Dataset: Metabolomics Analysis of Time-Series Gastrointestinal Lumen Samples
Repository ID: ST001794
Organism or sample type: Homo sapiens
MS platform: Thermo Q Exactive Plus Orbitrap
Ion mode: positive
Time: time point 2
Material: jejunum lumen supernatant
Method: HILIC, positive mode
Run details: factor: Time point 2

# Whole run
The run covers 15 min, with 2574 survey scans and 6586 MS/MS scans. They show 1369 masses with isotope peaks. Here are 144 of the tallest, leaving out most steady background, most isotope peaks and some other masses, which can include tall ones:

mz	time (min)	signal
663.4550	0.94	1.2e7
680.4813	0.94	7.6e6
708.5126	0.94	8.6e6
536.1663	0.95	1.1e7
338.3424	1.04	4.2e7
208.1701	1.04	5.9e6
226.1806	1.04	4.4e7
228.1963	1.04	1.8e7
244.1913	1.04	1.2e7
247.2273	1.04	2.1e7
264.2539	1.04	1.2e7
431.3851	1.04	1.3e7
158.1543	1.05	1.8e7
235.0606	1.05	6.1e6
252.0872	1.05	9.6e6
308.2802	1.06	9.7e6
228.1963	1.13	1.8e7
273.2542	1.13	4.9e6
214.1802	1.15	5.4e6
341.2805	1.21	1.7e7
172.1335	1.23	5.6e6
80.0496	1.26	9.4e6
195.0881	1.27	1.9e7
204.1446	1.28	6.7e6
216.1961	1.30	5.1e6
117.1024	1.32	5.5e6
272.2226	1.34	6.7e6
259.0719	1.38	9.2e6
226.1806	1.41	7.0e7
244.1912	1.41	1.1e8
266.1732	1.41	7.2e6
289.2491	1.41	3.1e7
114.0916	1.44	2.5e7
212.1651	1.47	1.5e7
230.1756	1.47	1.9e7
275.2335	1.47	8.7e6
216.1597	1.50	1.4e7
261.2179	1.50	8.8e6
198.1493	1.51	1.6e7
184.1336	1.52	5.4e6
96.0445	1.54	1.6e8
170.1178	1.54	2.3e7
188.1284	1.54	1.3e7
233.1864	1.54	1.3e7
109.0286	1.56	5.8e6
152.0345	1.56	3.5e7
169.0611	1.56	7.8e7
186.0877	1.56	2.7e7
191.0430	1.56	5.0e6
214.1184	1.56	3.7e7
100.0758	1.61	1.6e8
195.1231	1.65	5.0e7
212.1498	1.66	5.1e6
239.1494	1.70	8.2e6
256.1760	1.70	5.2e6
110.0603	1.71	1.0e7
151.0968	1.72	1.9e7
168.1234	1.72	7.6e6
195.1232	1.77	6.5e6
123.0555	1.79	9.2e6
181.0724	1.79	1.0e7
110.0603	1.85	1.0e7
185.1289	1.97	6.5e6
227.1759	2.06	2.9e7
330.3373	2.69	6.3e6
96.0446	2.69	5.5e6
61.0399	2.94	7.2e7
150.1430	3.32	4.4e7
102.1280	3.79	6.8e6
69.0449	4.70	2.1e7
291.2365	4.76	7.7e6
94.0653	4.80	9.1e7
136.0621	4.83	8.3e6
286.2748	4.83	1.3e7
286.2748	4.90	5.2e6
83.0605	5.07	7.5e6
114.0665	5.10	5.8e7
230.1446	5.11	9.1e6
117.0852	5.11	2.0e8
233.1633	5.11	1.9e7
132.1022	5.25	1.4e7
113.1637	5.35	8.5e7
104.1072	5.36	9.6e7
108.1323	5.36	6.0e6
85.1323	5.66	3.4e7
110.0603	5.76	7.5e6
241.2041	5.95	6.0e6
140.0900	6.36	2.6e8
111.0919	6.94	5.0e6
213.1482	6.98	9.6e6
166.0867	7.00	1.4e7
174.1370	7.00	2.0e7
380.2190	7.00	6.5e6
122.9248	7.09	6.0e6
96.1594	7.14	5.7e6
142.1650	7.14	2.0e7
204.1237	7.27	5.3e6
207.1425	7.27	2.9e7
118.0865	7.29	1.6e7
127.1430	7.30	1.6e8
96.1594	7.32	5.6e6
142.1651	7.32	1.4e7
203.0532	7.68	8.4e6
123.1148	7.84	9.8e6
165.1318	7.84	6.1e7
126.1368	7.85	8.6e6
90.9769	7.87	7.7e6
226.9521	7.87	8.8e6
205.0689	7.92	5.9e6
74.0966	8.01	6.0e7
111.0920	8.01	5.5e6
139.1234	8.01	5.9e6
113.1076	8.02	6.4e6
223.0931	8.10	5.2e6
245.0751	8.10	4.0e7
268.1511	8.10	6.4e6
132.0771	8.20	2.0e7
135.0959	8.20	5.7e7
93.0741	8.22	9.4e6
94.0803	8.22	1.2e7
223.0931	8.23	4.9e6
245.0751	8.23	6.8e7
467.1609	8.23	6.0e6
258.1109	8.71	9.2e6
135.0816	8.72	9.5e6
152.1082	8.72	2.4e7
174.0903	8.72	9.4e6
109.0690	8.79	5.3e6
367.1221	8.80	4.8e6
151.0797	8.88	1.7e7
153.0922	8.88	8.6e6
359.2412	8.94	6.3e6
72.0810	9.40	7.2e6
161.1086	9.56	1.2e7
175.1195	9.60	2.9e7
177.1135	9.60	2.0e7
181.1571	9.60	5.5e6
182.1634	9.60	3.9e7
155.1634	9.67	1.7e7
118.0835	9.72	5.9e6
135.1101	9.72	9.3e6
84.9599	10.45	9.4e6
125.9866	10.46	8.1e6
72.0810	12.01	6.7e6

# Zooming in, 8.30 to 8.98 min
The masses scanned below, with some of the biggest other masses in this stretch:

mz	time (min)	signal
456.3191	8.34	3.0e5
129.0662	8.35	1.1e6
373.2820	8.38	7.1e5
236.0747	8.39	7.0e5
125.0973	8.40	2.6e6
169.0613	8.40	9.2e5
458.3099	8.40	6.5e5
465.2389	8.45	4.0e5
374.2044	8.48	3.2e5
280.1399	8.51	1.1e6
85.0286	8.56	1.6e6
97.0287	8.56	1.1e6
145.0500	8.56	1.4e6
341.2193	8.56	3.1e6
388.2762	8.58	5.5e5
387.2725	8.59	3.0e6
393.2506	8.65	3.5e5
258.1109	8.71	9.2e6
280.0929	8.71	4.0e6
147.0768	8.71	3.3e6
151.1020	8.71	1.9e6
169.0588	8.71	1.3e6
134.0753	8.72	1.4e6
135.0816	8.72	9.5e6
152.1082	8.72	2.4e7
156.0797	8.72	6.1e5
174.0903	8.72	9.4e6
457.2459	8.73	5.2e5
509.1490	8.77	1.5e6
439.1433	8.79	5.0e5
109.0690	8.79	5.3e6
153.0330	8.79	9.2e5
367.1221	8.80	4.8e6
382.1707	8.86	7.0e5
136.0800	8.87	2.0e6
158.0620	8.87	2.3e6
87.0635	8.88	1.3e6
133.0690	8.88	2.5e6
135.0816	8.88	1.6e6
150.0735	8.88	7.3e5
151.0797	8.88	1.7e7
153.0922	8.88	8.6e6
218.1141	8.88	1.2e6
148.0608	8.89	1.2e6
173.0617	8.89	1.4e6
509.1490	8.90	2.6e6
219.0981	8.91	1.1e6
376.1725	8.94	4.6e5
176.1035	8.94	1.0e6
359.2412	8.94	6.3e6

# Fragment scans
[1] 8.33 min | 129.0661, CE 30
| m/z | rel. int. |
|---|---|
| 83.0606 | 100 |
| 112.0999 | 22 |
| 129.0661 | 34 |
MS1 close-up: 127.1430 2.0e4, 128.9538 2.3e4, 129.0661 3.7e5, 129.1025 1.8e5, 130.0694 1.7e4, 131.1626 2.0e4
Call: Ion C5H9N2O2+, likely [M+H]+ of C5H8N2O2; structure open. Likely class: Carboxylic acids and derivatives.
Peak formulas, by exact mass: 129.0661 C5H9N2O2+ precursor; 83.0606 C4H7N2+ (loss of CH2O2)
Chance of each structure for C5H8N2O2 [M+H]+: 3-methyl-4,5-dihydro-1H-pyrazole-5-carboxylic acid, CC1=NNC(C(=O)O)C1: 10%; 2-Amino-4-cyanobutanoic acid, N#CCCC(N)C(=O)O: 6%; 2-methyl-4,5-dihydro-1H-imidazole-5-carboxylic acid, CC1=NCC(C(=O)O)N1: 5%; 1,4,5,6-tetrahydropyridazine-6-carboxylic acid, O=C(O)C1CCC=NN1: 4%; something else: 75%

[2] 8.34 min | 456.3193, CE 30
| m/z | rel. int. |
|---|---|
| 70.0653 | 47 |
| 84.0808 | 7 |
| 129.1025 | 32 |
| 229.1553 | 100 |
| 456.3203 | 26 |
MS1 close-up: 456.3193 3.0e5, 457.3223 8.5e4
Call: Composition C22H42N5O5+; not identified further.
Peak formulas, by exact mass: 456.3203 C22H42N5O5+ precursor; 229.1553 C11H21N2O3+; 129.1025 C6H13N2O+; 84.0808 C5H10N+; 70.0653 C4H8N+

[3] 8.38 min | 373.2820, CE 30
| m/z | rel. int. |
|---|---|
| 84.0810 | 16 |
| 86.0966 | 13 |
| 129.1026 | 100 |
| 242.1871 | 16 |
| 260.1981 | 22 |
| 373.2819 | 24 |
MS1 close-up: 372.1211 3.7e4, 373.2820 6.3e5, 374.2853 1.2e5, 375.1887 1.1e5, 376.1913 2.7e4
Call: [M+H]+ of C18H36N4O4; a weak lead is Lys-Ile-Leu, CCC(C)C(NC(=O)C(N)CCCCN)C(=O)NC(CC(C)C)C(=O)O or something close to it. Likely class: Polypeptides.
Peak formulas, by exact mass: 373.2819 C18H37N4O4+ precursor; 260.1981 C12H26N3O3+; 242.1871 C12H24N3O2+; 129.1026 C6H13N2O+; 86.0966 C5H12N+; 84.0810 C5H10N+

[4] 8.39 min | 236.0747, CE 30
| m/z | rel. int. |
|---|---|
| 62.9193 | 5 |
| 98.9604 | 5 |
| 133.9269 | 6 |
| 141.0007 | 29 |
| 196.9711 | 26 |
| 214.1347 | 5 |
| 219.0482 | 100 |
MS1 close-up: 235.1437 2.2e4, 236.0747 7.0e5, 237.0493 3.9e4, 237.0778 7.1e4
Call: Composition C12H14NO2S+; not identified further.
Peak formulas, by exact mass: 219.0482 C12H11O2S+ (loss of NH3); 141.0007 C6H5O2S+ (loss of C6H9N)

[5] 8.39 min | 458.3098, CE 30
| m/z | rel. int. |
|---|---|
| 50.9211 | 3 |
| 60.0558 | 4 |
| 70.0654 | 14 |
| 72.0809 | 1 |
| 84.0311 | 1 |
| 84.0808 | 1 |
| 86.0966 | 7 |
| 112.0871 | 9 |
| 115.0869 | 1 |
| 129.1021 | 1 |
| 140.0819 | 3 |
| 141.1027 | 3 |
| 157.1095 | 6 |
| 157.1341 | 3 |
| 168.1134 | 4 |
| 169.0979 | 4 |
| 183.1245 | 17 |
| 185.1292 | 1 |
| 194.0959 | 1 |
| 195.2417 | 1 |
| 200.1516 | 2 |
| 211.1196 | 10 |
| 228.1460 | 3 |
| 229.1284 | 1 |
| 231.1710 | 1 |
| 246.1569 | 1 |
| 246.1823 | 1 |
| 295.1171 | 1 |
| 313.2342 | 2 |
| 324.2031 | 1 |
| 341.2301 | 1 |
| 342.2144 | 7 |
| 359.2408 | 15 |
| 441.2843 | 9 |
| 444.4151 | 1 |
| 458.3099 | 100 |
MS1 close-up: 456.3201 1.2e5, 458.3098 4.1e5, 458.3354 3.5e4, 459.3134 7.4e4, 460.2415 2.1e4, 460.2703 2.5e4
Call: Ion C20H40N7O5+, likely [M+H]+ of C20H39N7O5; structure open.
Peak formulas, by exact mass: 458.3099 C20H40N7O5+ precursor; 441.2843 C20H37N6O5+ (loss of NH3); 359.2408 C15H31N6O4+ (loss of C5H9NO); 342.2144 C15H28N5O4+; 341.2301 C15H29N6O3+; 324.2031 C15H26N5O3+; 313.2342 C14H29N6O2+; 246.1823 C11H24N3O3+; 246.1569 C9H20N5O3+; 231.1710 C11H23N2O3+; 228.1460 C9H18N5O2+; 211.1196 C9H15N4O2+; 200.1516 C8H18N5O+; 194.0959 C14H12N+; 183.1245 C8H15N4O+; 169.0979 C8H13N2O2+; 168.1134 C8H14N3O+; 157.1341 C8H17N2O+; 157.1095 C6H13N4O+; 141.1027 C7H13N2O+; 140.0819 C6H10N3O+; 129.1021 C6H13N2O+; 115.0869 C5H11N2O+; 112.0871 C5H10N3+; 86.0966 C5H12N+; 84.0808 C5H10N+; 72.0809 C4H10N+; 70.0654 C4H8N+

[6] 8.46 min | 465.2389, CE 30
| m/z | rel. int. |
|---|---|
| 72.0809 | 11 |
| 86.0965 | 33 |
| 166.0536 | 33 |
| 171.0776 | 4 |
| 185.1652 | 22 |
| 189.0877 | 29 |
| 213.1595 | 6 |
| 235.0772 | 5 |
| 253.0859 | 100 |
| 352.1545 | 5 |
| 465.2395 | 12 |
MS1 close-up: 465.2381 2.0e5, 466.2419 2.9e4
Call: Best ion formula, uncertain: C19H37N4O7S+.
Peak formulas, by exact mass: 465.2395 C19H37N4O7S+ precursor; 352.1545 C13H26N3O6S+; 213.1595 C11H21N2O2+; 189.0877 C7H13N2O4+; 185.1652 C10H21N2O+; 171.0776 C7H11N2O3+; 166.0536 C5H12NO3S+; 86.0965 C5H12N+; 72.0809 C4H10N+
Chance of each structure for C19H36N4O7S [M+H]+: CCC(C)C(N)C(=O)NC(C(=O)NC(CCS(C)=O)C(=O)NC(CO)C(=O)O)C(C)C (in silico): 19%; something else: 81%

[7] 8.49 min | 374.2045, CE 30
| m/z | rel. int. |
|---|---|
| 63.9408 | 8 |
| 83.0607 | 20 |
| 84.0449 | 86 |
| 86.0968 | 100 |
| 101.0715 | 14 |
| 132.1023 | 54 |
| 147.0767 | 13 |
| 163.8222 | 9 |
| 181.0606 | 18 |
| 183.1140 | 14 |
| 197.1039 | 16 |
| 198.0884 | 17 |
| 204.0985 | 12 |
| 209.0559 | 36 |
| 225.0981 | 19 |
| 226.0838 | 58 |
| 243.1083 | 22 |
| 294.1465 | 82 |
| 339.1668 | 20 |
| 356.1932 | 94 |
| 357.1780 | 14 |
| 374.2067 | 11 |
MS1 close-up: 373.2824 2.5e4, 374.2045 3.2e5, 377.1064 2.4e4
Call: Ion C15H28N5O6+, likely [M+H]+ of C15H27N5O6; structure open.
Peak formulas, by exact mass: 374.2067 C15H28N5O6+ precursor; 357.1780 C15H25N4O6+ (loss of NH3); 356.1932 C15H26N5O5+ (loss of H2O); 339.1668 C15H23N4O5+ (loss of H2O + NH3); 294.1465 C14H20N3O4+; 226.0838 C11H14O5+•; 225.0981 C9H13N4O3+; 204.0985 C7H14N3O4+; 198.0884 C8H12N3O3+; 197.1039 C8H13N4O2+; 183.1140 C9H15N2O2+; 181.0606 C8H9N2O3+; 147.0767 C5H11N2O3+; 132.1023 C6H14NO2+; 101.0715 C4H9N2O+; 86.0968 C5H12N+; 84.0449 C4H6NO+; 83.0607 C4H7N2+

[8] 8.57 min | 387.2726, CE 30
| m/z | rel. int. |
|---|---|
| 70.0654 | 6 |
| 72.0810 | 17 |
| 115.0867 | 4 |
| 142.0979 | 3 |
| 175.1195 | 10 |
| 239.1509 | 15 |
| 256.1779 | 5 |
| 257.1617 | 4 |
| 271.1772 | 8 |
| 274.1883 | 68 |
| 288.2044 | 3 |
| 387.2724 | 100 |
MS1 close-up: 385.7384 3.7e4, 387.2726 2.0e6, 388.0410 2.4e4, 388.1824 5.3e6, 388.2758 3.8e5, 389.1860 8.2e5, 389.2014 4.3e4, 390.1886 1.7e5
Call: Ion C17H35N6O4+, likely [M+H]+ of C17H34N6O4; structure open. Likely class: Polypeptides.
Peak formulas, by exact mass: 387.2724 C17H35N6O4+ precursor; 288.2044 C12H26N5O3+ (loss of C5H9NO); 274.1883 C11H24N5O3+; 271.1772 C12H23N4O3+; 257.1617 C11H21N4O3+; 256.1779 C11H22N5O2+; 239.1509 C11H19N4O2+; 175.1195 C6H15N4O2+; 142.0979 C6H12N3O+; 115.0867 C5H11N2O+; 72.0810 C4H10N+; 70.0654 C4H8N+
Chance of each structure for C17H34N6O4 [M+H]+: Val-Arg-Ile, CCC(C)C(NC(=O)C(CCCN=C(N)N)NC(=O)C(N)C(C)C)C(=O)O: 10%; Val-Arg-Leu, CC(C)CC(NC(=O)C(CCCN=C(N)N)NC(=O)C(N)C(C)C)C(=O)O: 9%; something else: 81%

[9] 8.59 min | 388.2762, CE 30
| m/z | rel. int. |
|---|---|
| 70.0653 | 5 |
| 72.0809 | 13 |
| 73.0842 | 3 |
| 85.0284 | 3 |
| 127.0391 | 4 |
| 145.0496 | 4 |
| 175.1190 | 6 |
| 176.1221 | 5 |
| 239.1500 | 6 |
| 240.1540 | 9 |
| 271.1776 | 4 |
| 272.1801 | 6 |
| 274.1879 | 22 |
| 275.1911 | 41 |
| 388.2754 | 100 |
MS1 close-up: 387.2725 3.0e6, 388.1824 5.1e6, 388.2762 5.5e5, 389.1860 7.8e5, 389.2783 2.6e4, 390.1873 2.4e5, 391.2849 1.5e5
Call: Composition C17H35N6O4+; not identified further. The selected precursor is its M+1 isotope peak. The spectrum may be mixed.

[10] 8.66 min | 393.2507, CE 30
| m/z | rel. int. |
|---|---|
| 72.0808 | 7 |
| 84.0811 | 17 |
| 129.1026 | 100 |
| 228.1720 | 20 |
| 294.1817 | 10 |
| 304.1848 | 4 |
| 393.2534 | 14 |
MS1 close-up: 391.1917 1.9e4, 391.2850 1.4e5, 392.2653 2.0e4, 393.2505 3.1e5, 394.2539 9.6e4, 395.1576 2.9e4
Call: [M+H]+ of C20H32N4O4; a weak lead is Lys-Val-Phe, CC(C)C(NC(=O)C(N)CCCCN)C(=O)NC(Cc1ccccc1)C(=O)O or something close to it.
Peak formulas, by exact mass: 393.2534 C20H33N4O4+ precursor; 294.1817 C15H24N3O3+ (loss of C5H9NO); 228.1720 C11H22N3O2+; 129.1026 C6H13N2O+; 84.0811 C5H10N+; 72.0808 C4H10N+

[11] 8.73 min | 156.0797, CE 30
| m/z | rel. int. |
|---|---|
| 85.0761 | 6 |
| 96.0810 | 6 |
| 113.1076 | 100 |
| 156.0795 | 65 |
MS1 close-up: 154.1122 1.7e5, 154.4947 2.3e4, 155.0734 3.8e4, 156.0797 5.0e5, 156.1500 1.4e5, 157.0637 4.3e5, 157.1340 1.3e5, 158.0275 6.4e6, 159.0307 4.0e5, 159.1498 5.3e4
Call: Not annotated.

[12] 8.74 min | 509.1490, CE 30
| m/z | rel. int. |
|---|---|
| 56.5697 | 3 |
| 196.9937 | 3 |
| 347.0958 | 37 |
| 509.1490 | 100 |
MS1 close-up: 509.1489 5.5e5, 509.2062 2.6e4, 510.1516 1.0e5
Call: Best ion formula, uncertain: C18H30NaO15+. A better scan would help confirm this.
Peak formulas, by exact mass: 509.1490 C18H30NaO15+ precursor; 347.0958 C12H20NaO10+

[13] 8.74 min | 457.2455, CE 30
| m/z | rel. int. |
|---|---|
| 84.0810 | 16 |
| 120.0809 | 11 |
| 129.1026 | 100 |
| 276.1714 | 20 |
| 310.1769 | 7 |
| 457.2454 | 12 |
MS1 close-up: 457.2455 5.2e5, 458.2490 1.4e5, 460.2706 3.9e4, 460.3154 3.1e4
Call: [M+H]+ of C24H32N4O5; a weak lead is NCCCCC(N)C(=O)NC(Cc1ccccc1)C(=O)NC(Cc1ccc(O)cc1)C(=O)O or something close to it.
Peak formulas, by exact mass: 457.2454 C24H33N4O5+ precursor; 310.1769 C15H24N3O4+; 276.1714 C15H22N3O2+; 129.1026 C6H13N2O+; 120.0809 C8H10N+; 84.0810 C5H10N+

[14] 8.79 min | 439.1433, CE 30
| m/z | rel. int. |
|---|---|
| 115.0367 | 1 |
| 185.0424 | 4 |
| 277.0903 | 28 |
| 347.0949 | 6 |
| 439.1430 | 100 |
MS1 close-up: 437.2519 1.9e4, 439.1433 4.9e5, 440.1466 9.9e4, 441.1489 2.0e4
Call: Ion C15H28NaO13+, likely [M+Na]+ of C15H28O13; structure open.
Peak formulas, by exact mass: 439.1430 C15H28NaO13+ precursor; 347.0949 C12H20NaO10+ (loss of C3H8O3); 277.0903 C9H18NaO8+; 185.0424 C6H10NaO5+; 115.0367 C3H8NaO3+
Chance of each structure for C15H28O13 [M+Na]+: OCC(O)COC1OC(C(O)CO)C(O)C1OC1OC(C(O)CO)C(O)C1O: 6%; OCC(CO)OC1OC(CO)C(O)C(O)C1OC1OC(CO)C(O)C(O)C1O (in silico): 5%; OCC(CO)OC1OC(C(O)CO)C(O)C1OC1OC(C(O)CO)C(O)C1O: 5%; OCC(O)COC1OC(CO)C(OC2(CO)OC(CO)C(O)C2O)C(O)C1O: 3%; OCC(O)COC1OC(CO)C(OC2OC(CO)C(O)C(O)C2O)C(O)C1O: 3%; something else: 78%

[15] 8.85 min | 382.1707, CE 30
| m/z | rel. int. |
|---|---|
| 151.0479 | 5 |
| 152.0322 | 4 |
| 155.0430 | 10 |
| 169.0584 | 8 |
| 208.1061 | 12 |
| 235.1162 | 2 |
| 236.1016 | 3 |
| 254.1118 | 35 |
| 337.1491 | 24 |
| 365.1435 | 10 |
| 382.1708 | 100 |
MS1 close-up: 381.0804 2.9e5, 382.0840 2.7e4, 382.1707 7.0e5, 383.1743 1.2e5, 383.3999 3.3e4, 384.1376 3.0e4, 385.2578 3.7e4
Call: Best ion formula, uncertain: C14H25N5NaO6+.
Peak formulas, by exact mass: 382.1708 C14H25N5NaO6+ precursor; 365.1435 C14H22N4NaO6+ (loss of NH3); 337.1491 C13H22N4NaO5+ (loss of CH3NO); 254.1118 C9H17N3NaO4+; 236.1016 C9H15N3NaO3+; 235.1162 C9H16N4NaO2+; 208.1061 C8H15N3NaO2+; 169.0584 C5H10N2NaO3+; 155.0430 C4H8N2NaO3+; 152.0322 C5H7NNaO3+; 151.0479 C5H8N2NaO2+

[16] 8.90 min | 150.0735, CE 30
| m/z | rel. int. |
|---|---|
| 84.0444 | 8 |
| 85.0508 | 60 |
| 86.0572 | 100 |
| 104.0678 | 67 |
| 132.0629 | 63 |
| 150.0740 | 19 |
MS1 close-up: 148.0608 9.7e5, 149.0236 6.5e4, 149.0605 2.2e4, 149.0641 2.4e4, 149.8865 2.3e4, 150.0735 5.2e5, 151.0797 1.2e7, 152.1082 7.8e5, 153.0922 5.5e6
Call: Precursor loses H2O to 132.0629, CH2O2 to 104.0678, CH2O2 + H2O to 86.0572.

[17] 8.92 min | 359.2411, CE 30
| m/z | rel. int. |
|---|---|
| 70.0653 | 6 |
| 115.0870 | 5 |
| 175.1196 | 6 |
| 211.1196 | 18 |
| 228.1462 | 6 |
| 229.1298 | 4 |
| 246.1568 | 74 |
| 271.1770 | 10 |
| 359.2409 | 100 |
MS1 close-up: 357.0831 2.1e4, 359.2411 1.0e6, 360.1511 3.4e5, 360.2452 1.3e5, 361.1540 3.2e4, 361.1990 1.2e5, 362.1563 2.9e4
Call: [M+H]+ of C15H30N6O4; a weak lead is alanylisoleucylarginine, CCC(C)C(NC(=O)C(C)N)C(=O)NC(CCCN=C(N)N)C(=O)O or something close to it.
Peak formulas, by exact mass: 359.2409 C15H31N6O4+ precursor; 271.1770 C12H23N4O3+ (loss of C3H8N2O); 246.1568 C9H20N5O3+; 229.1298 C9H17N4O3+; 228.1462 C9H18N5O2+; 211.1196 C9H15N4O2+; 175.1196 C6H15N4O2+; 115.0870 C5H11N2O+; 70.0653 C4H8N+

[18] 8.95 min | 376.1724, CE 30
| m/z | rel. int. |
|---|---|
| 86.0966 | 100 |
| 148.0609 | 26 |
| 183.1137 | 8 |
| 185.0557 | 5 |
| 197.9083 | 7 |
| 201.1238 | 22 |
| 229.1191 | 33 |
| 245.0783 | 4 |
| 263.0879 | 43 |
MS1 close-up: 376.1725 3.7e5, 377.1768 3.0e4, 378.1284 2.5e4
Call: [M+H]+ of C15H25N3O8; a weak lead is Ile-Asp-Glu, CCC(C)C(N)C(=O)NC(CC(=O)O)C(=O)NC(CCC(=O)O)C(=O)O or something close to it.
Peak formulas, by exact mass: 263.0879 C9H15N2O7+; 245.0783 C9H13N2O6+; 229.1191 C10H17N2O4+; 201.1238 C9H17N2O3+; 185.0557 C7H9N2O4+; 183.1137 C9H15N2O2+; 148.0609 C5H10NO4+; 86.0966 C5H12N+
Chance of each structure for C15H25N3O8 [M+H]+: Ile-Asp-Glu, CCC(C)C(N)C(=O)NC(CC(=O)O)C(=O)NC(CCC(=O)O)C(=O)O: 38%; Leu-Asp-Glu, CC(C)CC(N)C(=O)NC(CC(=O)O)C(=O)NC(CCC(=O)O)C(=O)O: 5%; something else: 57%

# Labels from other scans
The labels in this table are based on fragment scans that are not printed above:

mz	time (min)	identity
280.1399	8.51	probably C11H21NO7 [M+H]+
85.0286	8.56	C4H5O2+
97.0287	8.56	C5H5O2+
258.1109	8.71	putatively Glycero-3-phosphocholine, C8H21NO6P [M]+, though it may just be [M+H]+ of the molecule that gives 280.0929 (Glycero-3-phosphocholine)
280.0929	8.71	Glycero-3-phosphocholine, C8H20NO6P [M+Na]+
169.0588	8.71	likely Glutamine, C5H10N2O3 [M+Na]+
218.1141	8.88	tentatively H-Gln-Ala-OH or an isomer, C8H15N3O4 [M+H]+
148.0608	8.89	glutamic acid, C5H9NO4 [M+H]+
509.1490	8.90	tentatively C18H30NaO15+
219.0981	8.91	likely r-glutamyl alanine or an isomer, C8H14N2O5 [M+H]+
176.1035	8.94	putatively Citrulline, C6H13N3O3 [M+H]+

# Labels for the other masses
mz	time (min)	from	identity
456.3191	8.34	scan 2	C22H42N5O5+
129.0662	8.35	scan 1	probably C5H8N2O2 [M+H]+
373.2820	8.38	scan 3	tentatively Lys-Ile-Leu or an isomer, C18H36N4O4 [M+H]+
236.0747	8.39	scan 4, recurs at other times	C12H14NO2S+ (perhaps background, or a peak's tail)
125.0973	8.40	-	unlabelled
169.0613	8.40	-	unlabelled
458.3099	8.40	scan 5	probably C20H39N7O5 [M+H]+
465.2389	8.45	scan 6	tentatively C19H37N4O7S+
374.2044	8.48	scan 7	probably C15H27N5O6 [M+H]+
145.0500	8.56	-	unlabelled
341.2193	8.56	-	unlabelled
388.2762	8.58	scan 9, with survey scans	probably an isotope peak of 387.2725
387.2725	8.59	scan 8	probably C17H34N6O4 [M+H]+
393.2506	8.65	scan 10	tentatively Lys-Val-Phe or an isomer, C20H32N4O4 [M+H]+
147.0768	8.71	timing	probably [M+H]+ of the molecule that gives 169.0588 (likely Glutamine)
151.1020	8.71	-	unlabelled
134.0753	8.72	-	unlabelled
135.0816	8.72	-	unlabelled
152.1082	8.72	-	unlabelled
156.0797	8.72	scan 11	unlabelled
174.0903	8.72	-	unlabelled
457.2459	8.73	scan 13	tentatively NCCCCC(N)C(=O)NC(Cc1ccccc1)C(=O)NC(Cc1ccc(O)cc1)C(=O)O or an isomer, C24H32N4O5 [M+H]+
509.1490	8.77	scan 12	tentatively C18H30NaO15+
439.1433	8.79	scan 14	probably C15H28O13 [M+Na]+
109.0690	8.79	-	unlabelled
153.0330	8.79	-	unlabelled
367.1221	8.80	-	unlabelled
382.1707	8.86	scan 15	tentatively C14H25N5NaO6+
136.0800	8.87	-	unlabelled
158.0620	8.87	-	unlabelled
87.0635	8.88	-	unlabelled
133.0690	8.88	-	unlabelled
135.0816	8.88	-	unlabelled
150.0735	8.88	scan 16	unlabelled
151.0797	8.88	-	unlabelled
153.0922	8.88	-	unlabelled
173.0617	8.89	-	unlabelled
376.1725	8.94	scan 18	tentatively Ile-Asp-Glu or an isomer, C15H25N3O8 [M+H]+
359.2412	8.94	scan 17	tentatively alanylisoleucylarginine or an isomer, C15H30N6O4 [M+H]+

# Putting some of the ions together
- At 8.71 min, 2 masses probably come from one molecule, likely Glutamine (C5H10N2O3): 169.0588 [M+Na]+ and 147.0768 [M+H]+.